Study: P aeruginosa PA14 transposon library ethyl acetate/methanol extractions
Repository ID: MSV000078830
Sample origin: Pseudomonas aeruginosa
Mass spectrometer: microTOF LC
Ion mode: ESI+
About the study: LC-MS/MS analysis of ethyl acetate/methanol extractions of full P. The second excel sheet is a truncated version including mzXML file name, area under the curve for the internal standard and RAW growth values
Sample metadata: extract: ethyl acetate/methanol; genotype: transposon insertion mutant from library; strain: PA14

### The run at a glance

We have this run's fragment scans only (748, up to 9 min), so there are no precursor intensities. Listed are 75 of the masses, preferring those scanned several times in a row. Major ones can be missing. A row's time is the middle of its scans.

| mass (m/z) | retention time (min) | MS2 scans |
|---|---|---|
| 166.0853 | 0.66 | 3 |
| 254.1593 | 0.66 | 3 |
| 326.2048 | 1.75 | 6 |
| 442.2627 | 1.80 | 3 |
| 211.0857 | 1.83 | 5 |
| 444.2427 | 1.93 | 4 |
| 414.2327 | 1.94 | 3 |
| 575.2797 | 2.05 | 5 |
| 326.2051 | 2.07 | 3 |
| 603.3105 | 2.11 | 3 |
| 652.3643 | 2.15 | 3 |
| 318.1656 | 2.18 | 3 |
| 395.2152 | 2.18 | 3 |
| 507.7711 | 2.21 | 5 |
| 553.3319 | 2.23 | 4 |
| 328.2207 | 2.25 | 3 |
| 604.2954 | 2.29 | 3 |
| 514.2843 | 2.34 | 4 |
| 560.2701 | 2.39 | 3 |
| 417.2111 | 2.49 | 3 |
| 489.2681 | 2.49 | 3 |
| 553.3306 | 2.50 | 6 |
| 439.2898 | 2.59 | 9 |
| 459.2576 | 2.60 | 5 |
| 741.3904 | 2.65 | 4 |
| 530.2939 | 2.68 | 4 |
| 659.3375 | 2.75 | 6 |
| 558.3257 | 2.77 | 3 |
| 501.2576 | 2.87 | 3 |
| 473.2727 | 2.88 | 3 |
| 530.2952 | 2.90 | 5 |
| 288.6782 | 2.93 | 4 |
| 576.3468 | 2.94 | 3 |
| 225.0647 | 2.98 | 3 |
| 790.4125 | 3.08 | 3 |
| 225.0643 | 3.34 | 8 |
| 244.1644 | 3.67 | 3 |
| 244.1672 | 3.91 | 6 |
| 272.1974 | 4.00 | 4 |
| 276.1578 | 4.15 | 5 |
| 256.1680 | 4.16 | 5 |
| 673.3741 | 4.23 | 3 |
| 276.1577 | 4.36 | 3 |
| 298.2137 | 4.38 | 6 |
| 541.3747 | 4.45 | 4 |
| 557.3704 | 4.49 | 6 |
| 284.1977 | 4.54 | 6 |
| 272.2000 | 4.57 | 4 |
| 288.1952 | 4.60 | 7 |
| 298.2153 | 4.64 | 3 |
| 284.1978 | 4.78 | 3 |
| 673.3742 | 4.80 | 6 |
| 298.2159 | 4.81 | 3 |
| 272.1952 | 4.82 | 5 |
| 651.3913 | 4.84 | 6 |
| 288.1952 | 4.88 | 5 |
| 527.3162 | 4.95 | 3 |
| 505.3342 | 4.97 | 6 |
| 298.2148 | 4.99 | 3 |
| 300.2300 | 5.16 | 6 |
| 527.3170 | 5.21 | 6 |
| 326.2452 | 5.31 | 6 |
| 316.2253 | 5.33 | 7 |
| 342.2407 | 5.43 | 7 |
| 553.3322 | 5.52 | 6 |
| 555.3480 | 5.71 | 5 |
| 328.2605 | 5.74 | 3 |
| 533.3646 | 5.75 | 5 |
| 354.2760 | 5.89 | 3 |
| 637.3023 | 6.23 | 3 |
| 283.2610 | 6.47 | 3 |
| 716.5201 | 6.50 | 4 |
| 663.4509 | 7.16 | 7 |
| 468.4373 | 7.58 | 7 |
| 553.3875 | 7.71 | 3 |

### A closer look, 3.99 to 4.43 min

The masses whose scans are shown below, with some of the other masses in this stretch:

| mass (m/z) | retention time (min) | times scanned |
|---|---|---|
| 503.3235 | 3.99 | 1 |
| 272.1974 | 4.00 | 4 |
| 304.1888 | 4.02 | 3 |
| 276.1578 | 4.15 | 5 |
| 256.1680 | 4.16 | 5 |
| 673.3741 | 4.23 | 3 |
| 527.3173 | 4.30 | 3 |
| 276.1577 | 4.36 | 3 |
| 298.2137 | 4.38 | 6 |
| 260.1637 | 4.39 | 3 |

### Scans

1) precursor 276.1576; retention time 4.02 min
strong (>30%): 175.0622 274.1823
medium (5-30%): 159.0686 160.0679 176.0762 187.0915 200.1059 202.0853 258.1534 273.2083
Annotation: Tentative composition C16H22NO3+. A better scan would help confirm this.

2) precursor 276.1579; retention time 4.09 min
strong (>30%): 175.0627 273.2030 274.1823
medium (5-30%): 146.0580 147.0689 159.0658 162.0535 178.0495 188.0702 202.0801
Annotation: The ion is C16H22NO3+.

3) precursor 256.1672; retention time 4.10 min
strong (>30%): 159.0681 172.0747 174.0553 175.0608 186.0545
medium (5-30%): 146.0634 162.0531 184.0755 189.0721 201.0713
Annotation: Tentative composition C17H22NO+. Some main peaks are unassigned, so the spectrum may be mixed.

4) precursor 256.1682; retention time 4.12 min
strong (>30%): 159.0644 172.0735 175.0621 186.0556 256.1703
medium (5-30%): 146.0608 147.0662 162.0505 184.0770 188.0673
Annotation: The ion is C17H22NO+. May be an in-source fragment. Some main peaks are unassigned, so the spectrum may be mixed.

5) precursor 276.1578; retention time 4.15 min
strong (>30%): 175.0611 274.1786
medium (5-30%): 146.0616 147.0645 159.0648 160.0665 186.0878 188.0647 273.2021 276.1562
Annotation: The ion is C16H22NO3+. A better scan would help confirm this. Some main peaks are unassigned, so the spectrum may be mixed.

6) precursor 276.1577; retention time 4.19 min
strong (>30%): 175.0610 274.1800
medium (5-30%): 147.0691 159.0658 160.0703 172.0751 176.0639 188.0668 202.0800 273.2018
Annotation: The ion is C16H22NO3+. Some main peaks are unassigned, so the spectrum may be mixed.

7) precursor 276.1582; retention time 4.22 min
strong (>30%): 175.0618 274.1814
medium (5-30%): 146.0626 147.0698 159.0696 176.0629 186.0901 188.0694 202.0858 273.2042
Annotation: Likely formula C16H21NO3 ([M+H]+, ion C16H22NO3+).

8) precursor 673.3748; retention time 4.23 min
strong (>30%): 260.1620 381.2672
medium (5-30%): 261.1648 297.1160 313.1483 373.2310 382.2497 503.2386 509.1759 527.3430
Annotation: Tentative composition C32H58NaO13+. A better scan would help confirm this.
Peaks: 297.1160 = C11H21O9+; 313.1483 = C12H25O9+; 373.2310 = C21H34NaO4+; 381.2672 = C22H37O5+; 527.3430 = C25H51O11+
Chance of each structure for C32H58O13 [M+Na]+: Rha-Rha-C10-C10, CCCCCCCC(CC(=O)O)OC(=O)CC(CCCCCCC)OC1OC(C)C(O)C(O)C1OC1OC(C)C(O)C(O)C1O (0.41); CCCCCCCC(CC(=O)O)OC(=O)CC(CCCCCCC)OC1OC(C)C(O)C(OC2OC(C)C(O)C(O)C2O)C1O (0.03); CCCCCCCC(CC(=O)O)OC(=O)CC(CCCCCCC)OC1(OC2OC(C)C(O)C(O)C2O)COC(C)C(O)C1O (0.03); CCCCCC(C)C(CC(=O)O)OC(=O)CC(OC1OC(C)C(O)C(O)C1OC1OC(C)C(O)C(O)C1O)C(C)CCCCC (0.03); not listed (0.50)

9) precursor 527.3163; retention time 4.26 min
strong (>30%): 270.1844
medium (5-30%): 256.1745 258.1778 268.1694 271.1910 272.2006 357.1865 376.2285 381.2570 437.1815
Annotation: Tentatively Rha-C10-C10, CCCCCCCC(CC(=O)O)OC(=O)CC(CCCCCCC)OC1OC(C)C(O)C(O)C1O or a related isomer (C26H48O9, [M+Na]+).
Peaks: 381.2570 = C20H38NaO5+

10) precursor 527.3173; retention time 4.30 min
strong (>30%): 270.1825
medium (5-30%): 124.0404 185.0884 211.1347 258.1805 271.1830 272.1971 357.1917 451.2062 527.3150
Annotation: Tentatively Rha-C10-C10, CCCCCCCC(CC(=O)O)OC(=O)CC(CCCCCCC)OC1OC(C)C(O)C(O)C1O or a related isomer (C26H48O9, [M+Na]+). A better scan would help confirm this.
Peaks: 211.1347 = C12H19O3+; 527.3150 = C26H48NaO9+ precursor
Chance of each structure for C26H48O9 [M+Na]+: Rha-C10-C10, CCCCCCCC(CC(=O)O)OC(=O)CC(CCCCCCC)OC1OC(C)C(O)C(O)C1O (0.33); not listed (0.67)

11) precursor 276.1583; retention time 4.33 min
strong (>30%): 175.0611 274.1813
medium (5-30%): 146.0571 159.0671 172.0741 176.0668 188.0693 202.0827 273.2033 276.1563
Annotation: Likely formula C16H21NO3 ([M+H]+, ion C16H22NO3+). Some main peaks are unassigned, so the spectrum may be mixed.

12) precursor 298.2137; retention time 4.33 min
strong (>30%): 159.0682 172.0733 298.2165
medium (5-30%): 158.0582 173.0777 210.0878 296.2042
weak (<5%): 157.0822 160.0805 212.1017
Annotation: Likely formula C20H27NO ([M+H]+, ion C20H28NO+).

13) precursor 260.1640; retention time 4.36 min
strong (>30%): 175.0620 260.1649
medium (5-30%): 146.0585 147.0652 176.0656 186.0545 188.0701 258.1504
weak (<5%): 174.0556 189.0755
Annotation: Likely formula C16H21NO2 ([M+H]+, ion C16H22NO2+).
Peaks: 146.0585 = C9H8NO+; 174.0556 = C10H8NO2+; 188.0701 = C11H10NO2+; 260.1649 = C16H22NO2+ precursor
Chance of each structure for C16H21NO2 [M+H]+: 2-heptyl-3-hydroxy-4(1H)-Quinolone, CCCCCCCc1nc2ccccc2c(O)c1O (0.39); not listed (0.61)

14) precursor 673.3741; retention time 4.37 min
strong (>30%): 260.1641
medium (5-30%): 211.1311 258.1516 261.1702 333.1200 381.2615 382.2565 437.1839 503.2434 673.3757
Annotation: Likely formula C32H58O13 ([M+Na]+, ion C32H58NaO13+). A better scan would help confirm this.
Peaks: 333.1200 = C14H21O9+; 673.3757 = C32H58NaO13+ precursor
Chance of each structure for C32H58O13 [M+Na]+: Rha-Rha-C10-C10, CCCCCCCC(CC(=O)O)OC(=O)CC(CCCCCCC)OC1OC(C)C(O)C(O)C1OC1OC(C)C(O)C(O)C1O (0.47); CCCCCCCC(CC(=O)O)OC(=O)CC(CCCCCCC)OC1OC(C)C(O)C(OC2OC(C)C(O)C(O)C2O)C1O (0.04); CCCCCCCC(CC(=O)O)OC(=O)CC(CCCCCCC)OC1(OC2OC(C)C(O)C(O)C2O)COC(C)C(O)C1O (0.04); CCCCCC(C)C(CC(=O)O)OC(=O)CC(OC1OC(C)C(O)C(O)C1OC1OC(C)C(O)C(O)C1O)C(C)CCCCC (0.03); not listed (0.42)

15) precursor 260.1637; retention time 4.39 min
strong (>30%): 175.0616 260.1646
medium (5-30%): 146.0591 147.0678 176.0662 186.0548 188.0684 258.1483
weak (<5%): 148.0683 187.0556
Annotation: Likely formula C16H21NO2 ([M+H]+, ion C16H22NO2+).
Peaks: 146.0591 = C9H8NO+; 188.0684 = C11H10NO2+; 260.1646 = C16H22NO2+ precursor
Chance of each structure for C16H21NO2 [M+H]+: 2-heptyl-3-hydroxy-4(1H)-Quinolone, CCCCCCCc1nc2ccccc2c(O)c1O (0.25); not listed (0.75)

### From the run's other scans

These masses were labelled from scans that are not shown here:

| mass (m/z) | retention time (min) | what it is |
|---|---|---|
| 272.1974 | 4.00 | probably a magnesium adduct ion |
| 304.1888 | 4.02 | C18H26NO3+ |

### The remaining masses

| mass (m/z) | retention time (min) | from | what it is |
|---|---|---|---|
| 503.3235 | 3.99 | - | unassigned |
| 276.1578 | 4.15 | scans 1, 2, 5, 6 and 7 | probably C16H21NO3 [M+H]+ |
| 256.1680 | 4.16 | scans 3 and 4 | tentatively C17H22NO+ (the spectrum may be mixed) |
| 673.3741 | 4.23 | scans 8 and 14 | probably C32H58O13 [M+Na]+ |
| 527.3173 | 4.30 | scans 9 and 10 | tentatively Rha-C10-C10 or an isomer, C26H48O9 [M+Na]+ |
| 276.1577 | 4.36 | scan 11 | probably C16H21NO3 [M+H]+ (the spectrum may be mixed) |
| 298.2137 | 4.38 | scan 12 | probably C20H27NO [M+H]+ |
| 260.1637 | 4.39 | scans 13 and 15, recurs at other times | probably C16H21NO2 [M+H]+ (perhaps background, or a peak's tail) |